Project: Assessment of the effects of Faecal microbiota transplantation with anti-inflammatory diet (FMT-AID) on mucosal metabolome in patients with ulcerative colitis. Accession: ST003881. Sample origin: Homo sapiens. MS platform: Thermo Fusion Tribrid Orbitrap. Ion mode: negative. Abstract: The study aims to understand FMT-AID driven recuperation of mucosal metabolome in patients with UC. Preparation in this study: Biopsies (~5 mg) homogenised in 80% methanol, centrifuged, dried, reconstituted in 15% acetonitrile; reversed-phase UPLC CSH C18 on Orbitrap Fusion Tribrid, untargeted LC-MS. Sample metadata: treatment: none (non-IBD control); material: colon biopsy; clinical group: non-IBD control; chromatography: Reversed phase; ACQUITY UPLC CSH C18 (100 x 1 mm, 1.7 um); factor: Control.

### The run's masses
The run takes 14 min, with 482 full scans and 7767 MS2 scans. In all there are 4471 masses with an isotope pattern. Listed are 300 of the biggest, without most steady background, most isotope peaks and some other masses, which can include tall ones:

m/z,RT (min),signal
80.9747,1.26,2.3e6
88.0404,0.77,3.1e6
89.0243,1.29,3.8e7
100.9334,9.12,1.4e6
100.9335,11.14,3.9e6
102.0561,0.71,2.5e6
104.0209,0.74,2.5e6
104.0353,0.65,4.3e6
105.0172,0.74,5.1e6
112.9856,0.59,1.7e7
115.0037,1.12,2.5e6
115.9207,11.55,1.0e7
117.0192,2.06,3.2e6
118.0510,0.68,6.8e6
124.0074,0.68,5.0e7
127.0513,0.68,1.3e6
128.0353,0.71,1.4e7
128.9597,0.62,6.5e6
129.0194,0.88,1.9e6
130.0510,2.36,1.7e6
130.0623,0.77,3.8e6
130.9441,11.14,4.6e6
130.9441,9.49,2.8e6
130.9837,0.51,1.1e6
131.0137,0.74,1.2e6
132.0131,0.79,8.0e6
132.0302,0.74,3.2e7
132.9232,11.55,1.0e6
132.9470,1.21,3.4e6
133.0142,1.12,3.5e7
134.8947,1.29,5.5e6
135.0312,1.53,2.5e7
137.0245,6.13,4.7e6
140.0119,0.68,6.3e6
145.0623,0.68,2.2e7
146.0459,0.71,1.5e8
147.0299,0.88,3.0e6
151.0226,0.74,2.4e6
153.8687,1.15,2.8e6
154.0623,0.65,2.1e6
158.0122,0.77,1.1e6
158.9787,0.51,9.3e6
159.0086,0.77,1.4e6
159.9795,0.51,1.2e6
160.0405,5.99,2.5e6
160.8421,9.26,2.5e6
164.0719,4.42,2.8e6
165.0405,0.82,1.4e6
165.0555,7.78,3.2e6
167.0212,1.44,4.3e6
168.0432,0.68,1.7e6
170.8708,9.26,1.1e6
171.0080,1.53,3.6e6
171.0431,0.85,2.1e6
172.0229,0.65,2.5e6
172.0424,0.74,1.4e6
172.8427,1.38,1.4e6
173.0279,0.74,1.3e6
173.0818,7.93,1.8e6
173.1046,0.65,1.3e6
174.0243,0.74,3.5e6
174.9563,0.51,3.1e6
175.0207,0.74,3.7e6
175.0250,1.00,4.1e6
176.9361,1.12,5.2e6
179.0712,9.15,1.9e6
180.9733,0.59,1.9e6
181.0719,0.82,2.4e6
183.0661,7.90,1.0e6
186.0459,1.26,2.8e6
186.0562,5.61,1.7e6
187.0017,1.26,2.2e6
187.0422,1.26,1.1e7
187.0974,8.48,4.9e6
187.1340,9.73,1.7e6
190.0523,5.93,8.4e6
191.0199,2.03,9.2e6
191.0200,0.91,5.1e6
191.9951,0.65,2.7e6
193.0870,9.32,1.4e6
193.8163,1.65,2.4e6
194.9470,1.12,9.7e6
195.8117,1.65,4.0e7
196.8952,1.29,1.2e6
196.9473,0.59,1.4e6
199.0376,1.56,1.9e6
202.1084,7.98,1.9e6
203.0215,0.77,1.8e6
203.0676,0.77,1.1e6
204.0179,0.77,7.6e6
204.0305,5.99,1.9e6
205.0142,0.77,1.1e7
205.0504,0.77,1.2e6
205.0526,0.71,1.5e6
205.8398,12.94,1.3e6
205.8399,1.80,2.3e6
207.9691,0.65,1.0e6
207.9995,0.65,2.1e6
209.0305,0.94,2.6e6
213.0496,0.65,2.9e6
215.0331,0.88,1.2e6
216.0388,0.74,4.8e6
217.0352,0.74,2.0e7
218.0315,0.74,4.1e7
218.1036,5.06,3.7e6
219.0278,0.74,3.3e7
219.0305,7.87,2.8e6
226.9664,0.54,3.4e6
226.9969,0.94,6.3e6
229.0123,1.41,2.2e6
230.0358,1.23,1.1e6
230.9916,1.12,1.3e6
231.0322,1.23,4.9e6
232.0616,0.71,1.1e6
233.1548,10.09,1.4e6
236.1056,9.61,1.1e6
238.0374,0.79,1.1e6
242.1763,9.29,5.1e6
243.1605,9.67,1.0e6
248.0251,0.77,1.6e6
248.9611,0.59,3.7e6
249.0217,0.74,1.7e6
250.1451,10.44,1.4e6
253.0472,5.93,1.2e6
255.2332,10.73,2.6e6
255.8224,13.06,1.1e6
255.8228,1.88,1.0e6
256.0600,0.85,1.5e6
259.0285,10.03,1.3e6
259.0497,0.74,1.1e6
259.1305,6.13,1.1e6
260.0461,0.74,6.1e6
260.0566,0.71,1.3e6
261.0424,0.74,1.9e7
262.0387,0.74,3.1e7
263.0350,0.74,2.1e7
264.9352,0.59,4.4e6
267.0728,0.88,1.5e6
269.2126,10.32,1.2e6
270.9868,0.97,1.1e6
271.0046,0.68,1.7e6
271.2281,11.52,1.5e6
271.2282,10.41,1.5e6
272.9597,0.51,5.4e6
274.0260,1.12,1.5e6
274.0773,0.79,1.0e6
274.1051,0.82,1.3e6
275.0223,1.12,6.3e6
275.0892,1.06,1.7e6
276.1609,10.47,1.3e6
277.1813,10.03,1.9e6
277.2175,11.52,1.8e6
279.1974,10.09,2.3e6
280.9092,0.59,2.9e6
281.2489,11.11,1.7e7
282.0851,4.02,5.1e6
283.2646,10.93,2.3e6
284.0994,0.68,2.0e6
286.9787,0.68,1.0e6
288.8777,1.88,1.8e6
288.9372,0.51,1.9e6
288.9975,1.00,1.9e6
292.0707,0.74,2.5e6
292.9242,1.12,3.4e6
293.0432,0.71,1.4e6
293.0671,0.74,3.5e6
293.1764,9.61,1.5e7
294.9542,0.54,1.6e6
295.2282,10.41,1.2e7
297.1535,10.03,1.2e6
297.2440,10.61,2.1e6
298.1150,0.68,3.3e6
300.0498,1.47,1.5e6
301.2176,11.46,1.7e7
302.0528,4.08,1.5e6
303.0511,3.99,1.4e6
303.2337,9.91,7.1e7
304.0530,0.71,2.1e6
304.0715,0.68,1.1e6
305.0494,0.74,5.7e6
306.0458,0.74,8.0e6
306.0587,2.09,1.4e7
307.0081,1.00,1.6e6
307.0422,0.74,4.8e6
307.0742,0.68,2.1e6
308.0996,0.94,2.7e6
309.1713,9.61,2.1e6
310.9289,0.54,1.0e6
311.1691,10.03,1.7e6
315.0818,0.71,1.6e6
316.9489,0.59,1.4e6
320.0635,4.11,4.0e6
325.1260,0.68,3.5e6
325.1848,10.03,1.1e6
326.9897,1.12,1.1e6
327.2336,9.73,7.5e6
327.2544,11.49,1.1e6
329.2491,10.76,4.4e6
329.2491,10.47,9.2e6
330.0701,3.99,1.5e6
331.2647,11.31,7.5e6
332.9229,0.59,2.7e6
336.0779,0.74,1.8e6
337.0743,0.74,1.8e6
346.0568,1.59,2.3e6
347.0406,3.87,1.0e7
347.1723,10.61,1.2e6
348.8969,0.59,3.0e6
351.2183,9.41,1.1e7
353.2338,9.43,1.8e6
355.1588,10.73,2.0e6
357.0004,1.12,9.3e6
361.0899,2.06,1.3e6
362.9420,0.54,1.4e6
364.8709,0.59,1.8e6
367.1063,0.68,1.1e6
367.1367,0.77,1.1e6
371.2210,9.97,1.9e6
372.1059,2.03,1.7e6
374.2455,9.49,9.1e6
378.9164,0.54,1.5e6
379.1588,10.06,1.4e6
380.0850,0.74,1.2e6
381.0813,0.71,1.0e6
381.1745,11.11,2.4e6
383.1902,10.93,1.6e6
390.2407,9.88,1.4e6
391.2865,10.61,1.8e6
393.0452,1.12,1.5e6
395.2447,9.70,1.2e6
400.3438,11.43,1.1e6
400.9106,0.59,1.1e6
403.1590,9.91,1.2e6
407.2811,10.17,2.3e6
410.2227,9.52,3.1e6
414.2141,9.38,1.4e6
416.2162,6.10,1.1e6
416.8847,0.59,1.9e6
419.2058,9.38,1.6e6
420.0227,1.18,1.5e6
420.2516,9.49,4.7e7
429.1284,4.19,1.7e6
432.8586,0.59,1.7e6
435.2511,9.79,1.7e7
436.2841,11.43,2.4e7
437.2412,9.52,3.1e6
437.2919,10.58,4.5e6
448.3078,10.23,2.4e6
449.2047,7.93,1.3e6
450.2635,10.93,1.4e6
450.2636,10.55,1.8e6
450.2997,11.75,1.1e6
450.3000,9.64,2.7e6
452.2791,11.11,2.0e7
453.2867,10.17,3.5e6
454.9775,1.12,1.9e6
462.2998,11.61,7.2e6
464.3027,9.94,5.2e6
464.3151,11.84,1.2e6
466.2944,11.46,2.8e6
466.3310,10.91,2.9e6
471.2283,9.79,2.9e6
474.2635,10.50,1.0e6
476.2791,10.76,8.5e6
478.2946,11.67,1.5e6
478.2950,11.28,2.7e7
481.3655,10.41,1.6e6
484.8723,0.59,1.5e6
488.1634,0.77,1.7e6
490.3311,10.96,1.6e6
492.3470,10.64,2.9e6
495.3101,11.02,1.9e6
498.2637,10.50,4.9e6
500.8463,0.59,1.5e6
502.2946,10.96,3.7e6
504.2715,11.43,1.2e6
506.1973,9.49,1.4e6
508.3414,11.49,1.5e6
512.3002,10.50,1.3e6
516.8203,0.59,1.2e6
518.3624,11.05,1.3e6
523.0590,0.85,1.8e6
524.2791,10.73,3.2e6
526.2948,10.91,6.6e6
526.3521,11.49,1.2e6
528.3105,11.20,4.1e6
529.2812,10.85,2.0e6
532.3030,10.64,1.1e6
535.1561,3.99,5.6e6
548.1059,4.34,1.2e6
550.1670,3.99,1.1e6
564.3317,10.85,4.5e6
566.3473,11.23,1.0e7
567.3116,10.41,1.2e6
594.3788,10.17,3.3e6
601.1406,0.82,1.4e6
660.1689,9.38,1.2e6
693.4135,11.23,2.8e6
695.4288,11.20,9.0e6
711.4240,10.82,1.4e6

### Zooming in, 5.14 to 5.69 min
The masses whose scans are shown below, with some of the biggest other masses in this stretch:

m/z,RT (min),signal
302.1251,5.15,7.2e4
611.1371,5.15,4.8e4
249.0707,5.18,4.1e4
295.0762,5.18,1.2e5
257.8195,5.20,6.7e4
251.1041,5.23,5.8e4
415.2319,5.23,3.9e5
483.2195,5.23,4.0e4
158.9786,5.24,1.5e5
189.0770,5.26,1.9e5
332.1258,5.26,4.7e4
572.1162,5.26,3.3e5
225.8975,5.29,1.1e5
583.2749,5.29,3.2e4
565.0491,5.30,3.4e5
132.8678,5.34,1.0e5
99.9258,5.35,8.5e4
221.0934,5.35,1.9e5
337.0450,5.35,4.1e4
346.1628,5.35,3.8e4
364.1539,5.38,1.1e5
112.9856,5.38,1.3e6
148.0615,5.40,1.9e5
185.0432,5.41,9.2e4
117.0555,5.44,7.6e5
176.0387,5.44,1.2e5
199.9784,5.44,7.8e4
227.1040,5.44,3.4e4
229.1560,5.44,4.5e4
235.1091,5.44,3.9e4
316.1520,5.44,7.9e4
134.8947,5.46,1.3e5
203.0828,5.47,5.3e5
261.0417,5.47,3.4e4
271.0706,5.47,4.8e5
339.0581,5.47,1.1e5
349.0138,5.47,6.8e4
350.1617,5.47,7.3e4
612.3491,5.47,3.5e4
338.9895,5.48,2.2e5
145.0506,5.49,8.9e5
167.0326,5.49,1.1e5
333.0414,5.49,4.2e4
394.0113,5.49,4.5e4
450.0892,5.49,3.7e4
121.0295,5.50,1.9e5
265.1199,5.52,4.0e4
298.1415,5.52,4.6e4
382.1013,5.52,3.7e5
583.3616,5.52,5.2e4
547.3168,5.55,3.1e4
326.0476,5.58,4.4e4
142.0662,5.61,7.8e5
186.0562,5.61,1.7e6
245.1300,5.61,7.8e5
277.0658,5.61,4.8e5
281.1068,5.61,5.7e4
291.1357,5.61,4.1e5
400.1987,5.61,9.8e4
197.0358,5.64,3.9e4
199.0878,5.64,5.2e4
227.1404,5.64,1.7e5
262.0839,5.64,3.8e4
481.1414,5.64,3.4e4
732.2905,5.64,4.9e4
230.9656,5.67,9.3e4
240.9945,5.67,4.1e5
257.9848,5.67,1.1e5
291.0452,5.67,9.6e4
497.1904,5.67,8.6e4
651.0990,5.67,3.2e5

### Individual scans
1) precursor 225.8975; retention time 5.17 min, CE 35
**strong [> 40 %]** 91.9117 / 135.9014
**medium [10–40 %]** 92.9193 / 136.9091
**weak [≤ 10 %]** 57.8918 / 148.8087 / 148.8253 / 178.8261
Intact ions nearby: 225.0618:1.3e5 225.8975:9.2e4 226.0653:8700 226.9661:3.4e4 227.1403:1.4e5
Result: Reads as inorganic or metal-containing ion. Confidence 0.80.

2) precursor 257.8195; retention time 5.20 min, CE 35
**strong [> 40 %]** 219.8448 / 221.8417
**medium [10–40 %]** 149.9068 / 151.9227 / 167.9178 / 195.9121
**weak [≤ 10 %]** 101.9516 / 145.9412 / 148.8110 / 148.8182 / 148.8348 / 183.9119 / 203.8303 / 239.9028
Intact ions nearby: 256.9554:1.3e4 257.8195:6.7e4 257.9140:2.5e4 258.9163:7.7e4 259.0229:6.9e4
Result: Reads as inorganic or metal-containing ion. Confidence 0.80.

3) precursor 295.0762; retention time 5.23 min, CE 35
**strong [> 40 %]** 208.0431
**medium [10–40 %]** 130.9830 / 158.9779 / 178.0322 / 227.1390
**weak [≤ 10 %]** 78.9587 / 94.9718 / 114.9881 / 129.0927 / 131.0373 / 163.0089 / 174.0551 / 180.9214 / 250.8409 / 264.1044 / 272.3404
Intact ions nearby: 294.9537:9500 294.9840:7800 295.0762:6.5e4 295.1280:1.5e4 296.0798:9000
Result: Ion formula probably C13H15N2O4S-. This ion alone may not settle the call. Confidence 0.63.
Peak assignments:
m/z 174.0551 C10H8NO2- loss of C3H7NO2S
m/z 178.0322 C9H8NOS- loss of C4H7NO3
m/z 208.0431 C10H10NO2S- loss of C3H5NO2

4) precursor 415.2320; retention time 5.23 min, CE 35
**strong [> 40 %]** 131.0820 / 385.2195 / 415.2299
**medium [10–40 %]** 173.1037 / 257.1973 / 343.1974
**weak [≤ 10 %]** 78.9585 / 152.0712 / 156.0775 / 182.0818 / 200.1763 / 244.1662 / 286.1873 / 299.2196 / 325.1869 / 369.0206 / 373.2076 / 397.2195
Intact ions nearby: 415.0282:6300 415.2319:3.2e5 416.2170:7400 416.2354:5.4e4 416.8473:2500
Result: C17H31N6O6-; most likely C17H32N6O6 as [M-H]-. No structure assigned. Confidence 0.98. Class: Polypeptides.
Peak assignments:
m/z 131.0820 C5H11N2O2-
m/z 152.0712 C8H10NO2-
m/z 156.0775 C6H10N3O2-
m/z 173.1037 C6H13N4O2-
m/z 182.0818 C9H12NO3-
m/z 200.1763 C10H22N3O-
m/z 257.1973 C12H25N4O2- loss of C5H6N2O4
m/z 286.1873 C12H24N5O3- loss of C5H7NO3
m/z 325.1869 C15H25N4O4- loss of C2H6N2O2
m/z 343.1974 C15H27N4O5- loss of C2H4N2O
m/z 373.2076 C16H29N4O6- loss of CH2N2
m/z 385.2195 C16H29N6O5- loss of CH2O
m/z 397.2195 C17H29N6O5- loss of H2O
m/z 415.2299 C17H31N6O6- (precursor)

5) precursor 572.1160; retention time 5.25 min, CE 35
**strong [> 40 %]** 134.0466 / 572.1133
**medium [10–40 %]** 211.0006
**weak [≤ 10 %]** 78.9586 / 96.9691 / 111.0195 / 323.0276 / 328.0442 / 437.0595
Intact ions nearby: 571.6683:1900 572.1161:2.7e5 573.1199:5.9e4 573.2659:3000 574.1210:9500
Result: C19H23N7O12P-; most likely C19H24N7O12P as [M-H]-. No structure assigned. Confidence 0.99.
Peak assignments:
m/z 78.9586 O3P-
m/z 96.9691 H2O4P-
m/z 111.0195 C4H3N2O2-
m/z 134.0466 C5H4N5-
m/z 572.1133 C19H23N7O12P- (precursor)
Structure candidates for C19H24N7O12P [M-H]-, most likely first:
Nc1ncnc2c1ncn2C1OC(CO)C(OP(=O)(O)OCC2OC(n3ccc(=O)[nH]c3=O)C(O)C2O)C1O, p=0.48
Uridylyladenosine, Nc1ncnc2c1ncn2C1OC(COP(=O)(O)OC2C(CO)OC(n3ccc(=O)[nH]c3=O)C2O)C(O)C1O, p=0.15
Nc1ncnc2c1ncn2C1OC(CO)C(O)C1OP(=O)(O)OCC1OC(n2ccc(=O)[nH]c2=O)C(O)C1O, p=0.07
Nc1ncnc2c1ncn2C1OC(COP(=O)(O)OC2C(O)C(CO)OC2n2ccc(O)nc2=O)C(O)C1O, p=0.05
none of these, p=0.25

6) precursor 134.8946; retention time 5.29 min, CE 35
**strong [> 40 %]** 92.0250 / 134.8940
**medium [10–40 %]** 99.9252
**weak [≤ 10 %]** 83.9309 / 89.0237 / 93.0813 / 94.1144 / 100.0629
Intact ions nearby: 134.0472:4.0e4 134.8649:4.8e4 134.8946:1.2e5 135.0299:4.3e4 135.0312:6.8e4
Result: Reads as inorganic or metal-containing ion. A better scan would help confirm this. Confidence 0.78. The spectrum may be mixed.

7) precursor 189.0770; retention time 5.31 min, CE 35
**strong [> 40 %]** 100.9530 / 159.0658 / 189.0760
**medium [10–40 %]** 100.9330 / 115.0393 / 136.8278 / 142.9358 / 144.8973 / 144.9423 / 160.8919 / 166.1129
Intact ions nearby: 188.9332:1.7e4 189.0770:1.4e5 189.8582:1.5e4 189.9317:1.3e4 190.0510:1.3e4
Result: Ion formula probably C8H13O5-. Some main peaks are unassigned, so the spectrum may be mixed.

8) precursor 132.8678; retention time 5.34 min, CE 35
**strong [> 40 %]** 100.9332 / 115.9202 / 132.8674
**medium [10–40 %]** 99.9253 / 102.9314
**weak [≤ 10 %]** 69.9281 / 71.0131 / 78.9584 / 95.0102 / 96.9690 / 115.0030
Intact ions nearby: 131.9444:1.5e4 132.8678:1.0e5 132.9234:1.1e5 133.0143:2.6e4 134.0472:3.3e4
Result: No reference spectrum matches. Formula: undetermined. The spectrum may be mixed.

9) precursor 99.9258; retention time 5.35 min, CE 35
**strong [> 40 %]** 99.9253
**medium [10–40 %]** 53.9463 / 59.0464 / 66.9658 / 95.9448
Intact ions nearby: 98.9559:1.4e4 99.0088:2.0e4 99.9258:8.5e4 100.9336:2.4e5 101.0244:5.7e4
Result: Reads as inorganic or metal-containing ion. Confidence 0.65.

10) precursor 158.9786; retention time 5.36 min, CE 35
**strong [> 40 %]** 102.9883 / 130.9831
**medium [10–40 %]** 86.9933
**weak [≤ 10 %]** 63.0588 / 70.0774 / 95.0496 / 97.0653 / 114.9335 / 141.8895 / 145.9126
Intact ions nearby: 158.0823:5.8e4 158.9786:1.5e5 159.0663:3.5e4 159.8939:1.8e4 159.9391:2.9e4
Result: Reads as magnesium adduct ion (MgC3H3O6-). Confidence 0.86.

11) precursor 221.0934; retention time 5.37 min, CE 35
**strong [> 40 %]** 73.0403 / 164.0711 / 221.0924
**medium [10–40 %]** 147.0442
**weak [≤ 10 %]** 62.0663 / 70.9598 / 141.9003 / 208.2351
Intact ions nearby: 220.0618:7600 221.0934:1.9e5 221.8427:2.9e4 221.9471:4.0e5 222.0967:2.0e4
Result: The ion is C11H13N2O3-. Confidence 1.00. Class: Carboxylic acids and derivatives.
Peak assignments:
m/z 73.0403 C2H5N2O- loss of C9H8O2
m/z 147.0442 C9H7O2- loss of C2H6N2O
m/z 164.0711 C9H10NO2- loss of C2H3NO
m/z 221.0924 C11H13N2O3- (precursor)

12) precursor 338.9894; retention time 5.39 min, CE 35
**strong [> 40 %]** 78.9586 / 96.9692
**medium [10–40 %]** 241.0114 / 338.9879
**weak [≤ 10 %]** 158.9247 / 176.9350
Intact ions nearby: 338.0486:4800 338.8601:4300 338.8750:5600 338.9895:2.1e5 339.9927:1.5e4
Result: C6H13O12P2-; most likely C6H14O12P2 as [M-H]-. No structure assigned. Confidence 0.99. Class: Organooxygen compounds.
Peak assignments:
m/z 78.9586 O3P-
m/z 96.9692 H2O4P-
m/z 241.0114 C6H10O8P- loss of H3PO4
m/z 338.9879 C6H13O12P2- (precursor)

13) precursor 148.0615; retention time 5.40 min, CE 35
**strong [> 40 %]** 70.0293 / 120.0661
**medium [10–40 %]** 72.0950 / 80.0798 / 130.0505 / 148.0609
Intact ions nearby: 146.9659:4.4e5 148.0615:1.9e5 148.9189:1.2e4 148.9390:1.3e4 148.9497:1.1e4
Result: Ion formula probably C5H10NO4-. Confidence 0.78.
Peak assignments:
m/z 70.0293 C3H4NO- loss of C2H6O3
m/z 120.0661 C4H10NO3- loss of CO
m/z 130.0505 C5H8NO3- loss of H2O
m/z 148.0609 C5H10NO4- (precursor)
Structure candidates for C5H11NO4 [M-H]-, most likely first:
N-[1,3-dihydroxy-2-(hydroxymethyl)propan-2-yl]formamide, O=CNC(CO)(CO)CO, p=0.36
N-(2,3,4-trihydroxybutyl)formamide, O=CNCC(O)C(O)CO, p=0.10
N-(1,3,4-trihydroxybutan-2-yl)formamide, O=CNC(CO)C(O)CO, p=0.04
none of these, p=0.50

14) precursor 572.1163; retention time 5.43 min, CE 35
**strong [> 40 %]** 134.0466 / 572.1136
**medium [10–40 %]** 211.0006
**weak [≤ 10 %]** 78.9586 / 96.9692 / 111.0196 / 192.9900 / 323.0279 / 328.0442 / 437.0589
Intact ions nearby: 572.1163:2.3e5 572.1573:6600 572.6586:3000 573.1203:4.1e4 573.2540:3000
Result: C19H23N7O12P-; most likely C19H24N7O12P as [M-H]-. No structure assigned. Confidence 0.99.
Peak assignments:
m/z 78.9586 O3P-
m/z 96.9692 H2O4P-
m/z 111.0196 C4H3N2O2-
m/z 134.0466 C5H4N5-
m/z 572.1136 C19H23N7O12P- (precursor)
Structure candidates for C19H24N7O12P [M-H]-, most likely first:
Nc1ncnc2c1ncn2C1OC(CO)C(OP(=O)(O)OCC2OC(n3ccc(=O)[nH]c3=O)C(O)C2O)C1O, p=0.48
Uridylyladenosine, Nc1ncnc2c1ncn2C1OC(COP(=O)(O)OC2C(CO)OC(n3ccc(=O)[nH]c3=O)C2O)C(O)C1O, p=0.15
Nc1ncnc2c1ncn2C1OC(CO)C(O)C1OP(=O)(O)OCC1OC(n2ccc(=O)[nH]c2=O)C(O)C1O, p=0.07
Nc1ncnc2c1ncn2C1OC(COP(=O)(O)OC2C(O)C(CO)OC2n2ccc(O)nc2=O)C(O)C1O, p=0.05
none of these, p=0.25

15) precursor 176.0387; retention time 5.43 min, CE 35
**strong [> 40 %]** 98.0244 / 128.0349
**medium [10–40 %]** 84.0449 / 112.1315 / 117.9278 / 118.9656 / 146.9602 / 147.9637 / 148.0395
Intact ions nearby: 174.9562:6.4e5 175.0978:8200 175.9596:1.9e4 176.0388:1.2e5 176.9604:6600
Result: The ion is C6H10NO3S-. A better scan would help confirm this. Confidence 0.93.
Peak assignments:
m/z 84.0449 C4H6NO- loss of C2H4O2S
m/z 98.0244 C4H4NO2- loss of C2H6OS
m/z 128.0349 C5H6NO3- loss of CH4S

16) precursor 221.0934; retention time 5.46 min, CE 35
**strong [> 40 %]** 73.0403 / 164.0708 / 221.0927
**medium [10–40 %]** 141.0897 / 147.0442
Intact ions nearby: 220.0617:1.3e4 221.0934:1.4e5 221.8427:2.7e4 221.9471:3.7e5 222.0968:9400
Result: The ion is C11H13N2O3-. Confidence 1.00. Class: Carboxylic acids and derivatives.
Peak assignments:
m/z 73.0403 C2H5N2O- loss of C9H8O2
m/z 147.0442 C9H7O2- loss of C2H6N2O
m/z 164.0708 C9H10NO2- loss of C2H3NO
m/z 221.0927 C11H13N2O3- (precursor)

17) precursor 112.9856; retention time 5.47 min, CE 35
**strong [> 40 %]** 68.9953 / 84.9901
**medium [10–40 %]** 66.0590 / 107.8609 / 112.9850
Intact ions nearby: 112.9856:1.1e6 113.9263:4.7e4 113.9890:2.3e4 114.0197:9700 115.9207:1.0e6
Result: C2F3O2-; most likely C2HF3O2 as [M-H]-. No structure assigned. Confidence 0.98. Class: Carboxylic acids and derivatives.
Peak assignments:
m/z 68.9953 CF3- loss of CO2
m/z 84.9901 CF3O- loss of CO
m/z 112.9850 C2F3O2- (precursor)
Structure candidates for C2HF3O2 [M-H]-, most likely first:
Trifluoroacetic acid, O=C(O)C(F)(F)F, p=0.49
2,2-difluoro-2-hydroxyacetyl fluoride, O=C(F)C(O)(F)F, p=0.15
none of these, p=0.36

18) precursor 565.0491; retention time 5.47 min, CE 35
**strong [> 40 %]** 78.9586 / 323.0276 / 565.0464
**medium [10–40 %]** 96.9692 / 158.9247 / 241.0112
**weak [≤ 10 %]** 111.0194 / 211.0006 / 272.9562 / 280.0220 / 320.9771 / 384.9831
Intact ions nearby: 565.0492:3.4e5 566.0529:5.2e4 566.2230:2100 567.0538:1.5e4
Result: Neutral formula C15H24N2O17P2 ([M-H]-); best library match Uridine diphosphate glucose, SMILES O=c1nc(O)ccn1C1OC(COP(=O)(O)OP(=O)(O)OC2OC(CO)C(O)C(O)C2O)C(O)C1O. No standard was run, so an isomer is possible. Compound class: Nucleosides, nucleotides, and analogues / Pyrimidine nucleotides.
Peak assignments:
m/z 78.9586 O3P-
m/z 96.9692 H2O4P-
m/z 111.0194 C4H3N2O2-
m/z 211.0006 C5H8O7P-
m/z 241.0112 C6H10O8P-
m/z 280.0220 C8H11NO8P-
m/z 320.9771 C6H11O11P2-
m/z 384.9831 C9H11N2O11P2- loss of C6H12O6
m/z 565.0464 C15H23N2O17P2- (precursor)

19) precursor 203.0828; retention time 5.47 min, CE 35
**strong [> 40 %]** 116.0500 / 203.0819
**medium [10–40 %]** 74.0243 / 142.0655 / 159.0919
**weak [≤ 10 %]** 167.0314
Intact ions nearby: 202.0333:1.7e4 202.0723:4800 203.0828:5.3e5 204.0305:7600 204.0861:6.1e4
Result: The ion is C11H11N2O2-. Confidence 1.00. Class: Indoles and derivatives.
Peak assignments:
m/z 74.0243 C2H4NO2- loss of C9H7N
m/z 116.0500 C8H6N- loss of C3H5NO2
m/z 142.0655 C10H8N- loss of CH3NO2
m/z 159.0919 C10H11N2- loss of CO2
m/z 203.0819 C11H11N2O2- (precursor)

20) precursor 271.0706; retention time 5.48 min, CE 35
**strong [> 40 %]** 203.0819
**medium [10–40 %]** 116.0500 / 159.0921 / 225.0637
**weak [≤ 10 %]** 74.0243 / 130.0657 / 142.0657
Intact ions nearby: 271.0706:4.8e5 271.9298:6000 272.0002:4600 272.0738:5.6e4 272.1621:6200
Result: The ion is C12H12N2NaO4-. This ion alone may not settle the call. Confidence 0.95.
Peak assignments:
m/z 74.0243 C2H4NO2- loss of C10H8NNaO2
m/z 116.0500 C8H6N- loss of C4H6NNaO4
m/z 130.0657 C9H8N- loss of C3H4NNaO4
m/z 142.0657 C10H8N- loss of C2H4NNaO4
m/z 159.0921 C10H11N2- loss of C2HNaO4
m/z 203.0819 C11H11N2O2- loss of CHNaO2
m/z 225.0637 C11H10N2NaO2- loss of CH2O2

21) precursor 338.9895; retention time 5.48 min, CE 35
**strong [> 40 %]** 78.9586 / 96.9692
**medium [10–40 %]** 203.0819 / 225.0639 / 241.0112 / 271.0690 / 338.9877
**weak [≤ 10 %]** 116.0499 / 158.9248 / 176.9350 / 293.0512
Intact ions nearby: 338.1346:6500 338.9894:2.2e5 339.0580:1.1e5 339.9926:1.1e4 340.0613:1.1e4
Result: C6H13O12P2-; most likely C6H14O12P2 as [M-H]-. No structure assigned. Confidence 0.93. Class: Organooxygen compounds. A better scan would help confirm this.
Peak assignments:
m/z 78.9586 O3P-
m/z 96.9692 H2O4P-
m/z 241.0112 C6H10O8P- loss of H3PO4
m/z 338.9877 C6H13O12P2- (precursor)
Structure candidates for C6H14O12P2 [M-H]-, most likely first:
Fructose 2,6-bisphosphate, O=P(O)(O)OCC1OC(CO)(OP(=O)(O)O)C(O)C1O, p=0.29
1,6-di-O-phosphono-fructose, O=C(COP(=O)(O)O)C(O)C(O)C(O)COP(=O)(O)O, p=0.16
Fosfructose, O=P(O)(O)OCC1OC(O)(COP(=O)(O)O)C(O)C1O, p=0.14
O=C(C(CO)OP(=O)(O)O)C(O)C(O)COP(=O)(O)O, p=0.06
O=P(O)(O)OCC1OC(O)C(O)C(OP(=O)(O)O)C1O, p=0.06
none of these, p=0.29

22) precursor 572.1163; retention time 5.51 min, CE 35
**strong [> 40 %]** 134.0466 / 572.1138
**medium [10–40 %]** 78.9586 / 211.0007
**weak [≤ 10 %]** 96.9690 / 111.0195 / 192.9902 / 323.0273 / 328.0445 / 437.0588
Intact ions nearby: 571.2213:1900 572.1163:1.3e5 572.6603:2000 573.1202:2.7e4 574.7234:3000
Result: C19H23N7O12P-; most likely C19H24N7O12P as [M-H]-. No structure assigned. Confidence 0.99.
Peak assignments:
m/z 78.9586 O3P-
m/z 96.9690 H2O4P-
m/z 111.0195 C4H3N2O2-
m/z 134.0466 C5H4N5-
m/z 572.1138 C19H23N7O12P- (precursor)
Structure candidates for C19H24N7O12P [M-H]-, most likely first:
Nc1ncnc2c1ncn2C1OC(CO)C(OP(=O)(O)OCC2OC(n3ccc(=O)[nH]c3=O)C(O)C2O)C1O, p=0.48
Uridylyladenosine, Nc1ncnc2c1ncn2C1OC(COP(=O)(O)OC2C(CO)OC(n3ccc(=O)[nH]c3=O)C2O)C(O)C1O, p=0.15
Nc1ncnc2c1ncn2C1OC(CO)C(O)C1OP(=O)(O)OCC1OC(n2ccc(=O)[nH]c2=O)C(O)C1O, p=0.07
Nc1ncnc2c1ncn2C1OC(COP(=O)(O)OC2C(O)C(CO)OC2n2ccc(O)nc2=O)C(O)C1O, p=0.05
none of these, p=0.25

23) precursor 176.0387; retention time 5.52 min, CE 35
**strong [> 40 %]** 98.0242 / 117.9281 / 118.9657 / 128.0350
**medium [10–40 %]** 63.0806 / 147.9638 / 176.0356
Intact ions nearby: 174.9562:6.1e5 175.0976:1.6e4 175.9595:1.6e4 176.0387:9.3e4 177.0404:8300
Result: The ion is C6H10NO3S-. Confidence 0.95.
Peak assignments:
m/z 98.0242 C4H4NO2- loss of C2H6OS
m/z 128.0350 C5H6NO3- loss of CH4S
m/z 176.0356 C6H10NO3S- (precursor)

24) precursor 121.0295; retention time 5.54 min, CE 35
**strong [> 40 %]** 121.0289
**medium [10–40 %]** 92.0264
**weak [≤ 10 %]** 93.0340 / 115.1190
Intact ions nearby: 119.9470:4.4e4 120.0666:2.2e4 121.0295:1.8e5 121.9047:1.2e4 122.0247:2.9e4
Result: The ion is C7H5O2-. Possibly formed in the source. Confidence 1.00.
Peak assignments:
m/z 92.0264 C6H4O-•
m/z 93.0340 C6H5O- loss of CO
m/z 121.0289 C7H5O2- (precursor)

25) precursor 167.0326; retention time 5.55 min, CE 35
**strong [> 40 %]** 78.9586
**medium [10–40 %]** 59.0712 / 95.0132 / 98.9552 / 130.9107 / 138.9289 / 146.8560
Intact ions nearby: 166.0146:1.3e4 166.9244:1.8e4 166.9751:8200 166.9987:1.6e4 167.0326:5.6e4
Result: Reads as inorganic or metal-containing ion. Confidence 0.80.

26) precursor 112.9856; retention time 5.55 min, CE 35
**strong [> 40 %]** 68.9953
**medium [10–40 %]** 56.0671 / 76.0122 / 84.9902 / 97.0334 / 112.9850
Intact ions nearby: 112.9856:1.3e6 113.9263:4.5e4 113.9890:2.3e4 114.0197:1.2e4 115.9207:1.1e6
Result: C2F3O2-; most likely C2HF3O2 as [M-H]-. No structure assigned. Confidence 0.97.
Peak assignments:
m/z 68.9953 CF3- loss of CO2
m/z 84.9902 CF3O- loss of CO
m/z 112.9850 C2F3O2- (precursor)
Structure candidates for C2HF3O2 [M-H]-, most likely first:
Trifluoroacetic acid, O=C(O)C(F)(F)F, p=0.41
2,2-difluoro-2-hydroxyacetyl fluoride, O=C(F)C(O)(F)F, p=0.23
difluoromethyl carbonofluoridate, O=C(F)OC(F)F, p=0.03
none of these, p=0.33

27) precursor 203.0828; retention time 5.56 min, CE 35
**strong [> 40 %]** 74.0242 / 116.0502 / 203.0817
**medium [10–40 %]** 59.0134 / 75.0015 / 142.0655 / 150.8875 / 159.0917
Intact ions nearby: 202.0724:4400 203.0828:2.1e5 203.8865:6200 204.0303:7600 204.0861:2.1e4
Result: The ion is C11H11N2O2-. Confidence 0.99.
Peak assignments:
m/z 59.0134 C2H3O2- loss of C9H8N2
m/z 74.0242 C2H4NO2- loss of C9H7N
m/z 116.0502 C8H6N- loss of C3H5NO2
m/z 142.0655 C10H8N- loss of CH3NO2
m/z 159.0917 C10H11N2- loss of CO2
m/z 203.0817 C11H11N2O2- (precursor)

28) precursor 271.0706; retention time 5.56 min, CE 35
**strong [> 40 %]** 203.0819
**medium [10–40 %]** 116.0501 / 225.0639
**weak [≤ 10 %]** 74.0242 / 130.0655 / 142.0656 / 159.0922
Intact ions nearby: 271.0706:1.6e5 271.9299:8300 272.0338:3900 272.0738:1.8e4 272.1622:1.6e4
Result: The ion is C12H12N2NaO4-. This ion alone may not settle the call. Confidence 0.95.
Peak assignments:
m/z 74.0242 C2H4NO2- loss of C10H8NNaO2
m/z 116.0501 C8H6N- loss of C4H6NNaO4
m/z 130.0655 C9H8N- loss of C3H4NNaO4
m/z 142.0656 C10H8N- loss of C2H4NNaO4
m/z 159.0922 C10H11N2- loss of C2HNaO4
m/z 203.0819 C11H11N2O2- loss of CHNaO2
m/z 225.0639 C11H10N2NaO2- loss of CH2O2

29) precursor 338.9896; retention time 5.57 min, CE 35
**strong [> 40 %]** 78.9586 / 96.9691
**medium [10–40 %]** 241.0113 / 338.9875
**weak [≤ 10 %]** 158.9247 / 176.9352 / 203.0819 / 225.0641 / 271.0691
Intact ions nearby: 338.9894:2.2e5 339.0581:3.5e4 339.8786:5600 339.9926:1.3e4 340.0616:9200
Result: C6H13O12P2-; most likely C6H14O12P2 as [M-H]-. No structure assigned. Confidence 0.99. Class: Organooxygen compounds.
Peak assignments:
m/z 78.9586 O3P-
m/z 96.9691 H2O4P-
m/z 241.0113 C6H10O8P- loss of H3PO4
m/z 338.9875 C6H13O12P2- (precursor)

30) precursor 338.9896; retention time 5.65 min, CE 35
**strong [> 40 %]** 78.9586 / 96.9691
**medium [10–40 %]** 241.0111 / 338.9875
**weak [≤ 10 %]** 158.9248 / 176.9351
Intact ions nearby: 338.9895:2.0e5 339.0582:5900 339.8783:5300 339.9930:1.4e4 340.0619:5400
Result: C6H13O12P2-; most likely C6H14O12P2 as [M-H]-. No structure assigned. Confidence 0.99. Class: Organooxygen compounds.
Peak assignments:
m/z 78.9586 O3P-
m/z 96.9691 H2O4P-
m/z 241.0111 C6H10O8P- loss of H3PO4
m/z 338.9875 C6H13O12P2- (precursor)

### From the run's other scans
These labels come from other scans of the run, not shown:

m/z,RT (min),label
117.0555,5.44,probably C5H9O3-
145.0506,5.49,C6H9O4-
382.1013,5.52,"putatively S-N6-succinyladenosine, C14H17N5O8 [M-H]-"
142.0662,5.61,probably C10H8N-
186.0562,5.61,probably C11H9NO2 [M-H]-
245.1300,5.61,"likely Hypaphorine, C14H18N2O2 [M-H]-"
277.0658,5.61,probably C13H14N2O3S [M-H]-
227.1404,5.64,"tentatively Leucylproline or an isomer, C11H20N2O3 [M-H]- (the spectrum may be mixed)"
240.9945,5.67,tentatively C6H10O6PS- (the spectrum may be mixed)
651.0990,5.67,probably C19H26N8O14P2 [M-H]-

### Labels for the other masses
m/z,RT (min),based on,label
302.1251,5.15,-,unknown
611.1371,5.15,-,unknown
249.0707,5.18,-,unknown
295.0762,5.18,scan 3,tentatively C13H15N2O4S-
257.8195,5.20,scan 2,probably an inorganic or metal-containing ion
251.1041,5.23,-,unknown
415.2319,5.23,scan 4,probably C17H32N6O6 [M-H]-
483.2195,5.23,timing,probably [M-H+HCOONa]- of the molecule that gives 415.2319 (C17H32N6O6)
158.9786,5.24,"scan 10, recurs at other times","probably a magnesium adduct ion (perhaps background, or a peak's tail)"
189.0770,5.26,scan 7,tentatively C8H13O5- (the spectrum may be mixed)
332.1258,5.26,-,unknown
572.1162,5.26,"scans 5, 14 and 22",probably C19H24N7O12P [M-H]-
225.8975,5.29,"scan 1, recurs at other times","probably an inorganic or metal-containing ion (perhaps background, or a peak's tail)"
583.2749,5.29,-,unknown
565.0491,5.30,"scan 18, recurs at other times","putatively Uridine diphosphate glucose or an isomer, C15H24N2O17P2 [M-H]- (perhaps background, or a peak's tail)"
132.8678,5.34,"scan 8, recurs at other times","unknown (perhaps background, or a peak's tail)"
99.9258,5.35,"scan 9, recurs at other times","probably an inorganic or metal-containing ion (perhaps background, or a peak's tail)"
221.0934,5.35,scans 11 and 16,C11H13N2O3-
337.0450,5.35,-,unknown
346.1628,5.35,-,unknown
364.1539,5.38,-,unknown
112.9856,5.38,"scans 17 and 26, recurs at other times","probably C2HF3O2 [M-H]- (perhaps background, or a peak's tail)"
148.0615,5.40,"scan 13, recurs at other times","tentatively C5H10NO4- (perhaps background, or a peak's tail)"
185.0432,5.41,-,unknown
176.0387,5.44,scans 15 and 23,probably C6H10NO3S-
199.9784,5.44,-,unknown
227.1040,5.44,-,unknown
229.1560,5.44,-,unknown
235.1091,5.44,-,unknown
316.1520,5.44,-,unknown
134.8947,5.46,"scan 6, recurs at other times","probably an inorganic or metal-containing ion (perhaps background, or a peak's tail)"
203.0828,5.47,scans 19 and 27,C11H11N2O2-
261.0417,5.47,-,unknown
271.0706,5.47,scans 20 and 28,probably C12H12N2NaO4-
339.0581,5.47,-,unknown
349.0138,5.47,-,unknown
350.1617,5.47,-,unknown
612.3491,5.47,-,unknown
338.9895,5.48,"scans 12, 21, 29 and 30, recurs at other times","probably C6H14O12P2 [M-H]- (perhaps background, or a peak's tail)"
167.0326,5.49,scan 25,probably an inorganic or metal-containing ion
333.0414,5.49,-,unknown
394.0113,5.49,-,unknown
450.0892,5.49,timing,probably [M-H+HCOONa]- of the molecule that gives 382.1013 (putatively S-N6-succinyladenosine)
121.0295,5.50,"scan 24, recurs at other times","C7H5O2- (perhaps background, or a peak's tail)"
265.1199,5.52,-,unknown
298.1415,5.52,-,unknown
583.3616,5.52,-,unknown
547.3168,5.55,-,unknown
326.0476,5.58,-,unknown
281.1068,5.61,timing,probably [M+Cl]- of the molecule that gives 245.1300 (likely Hypaphorine)
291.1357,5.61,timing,probably [M+HCOO]- of the molecule that gives 245.1300 (likely Hypaphorine)
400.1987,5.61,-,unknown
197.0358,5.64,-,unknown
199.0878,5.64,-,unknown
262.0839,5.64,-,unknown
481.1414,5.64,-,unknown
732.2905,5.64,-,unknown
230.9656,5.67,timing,probably [M+Cl]- of the molecule that gives 240.9945 (tentatively C5H9O4PS)
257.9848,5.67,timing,probably [M+NO3]- of the molecule that gives 240.9945 (tentatively C5H9O4PS)
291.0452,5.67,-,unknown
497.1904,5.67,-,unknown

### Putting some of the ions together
- At 5.23 min, 2 masses probably come from one molecule, C17H32N6O6: 415.2319 [M-H]- and 483.2195 [M-H+HCOONa]-.
- At 5.52 min, 2 masses probably come from one molecule, putatively S-N6-succinyladenosine (C14H17N5O8): 382.1013 [M-H]- and 450.0892 [M-H+HCOONa]-.
- At 5.61 min, 3 masses probably come from one molecule, likely Hypaphorine (C14H18N2O2): 245.1300 [M-H]-, 291.1357 [M+HCOO]- and 281.1068 [M+Cl]-.
- At 5.67 min, 3 masses probably come from one molecule, C5H9O4PS: 240.9945 [M+HCOO]-, 230.9656 [M+Cl]- and 257.9848 [M+NO3]-.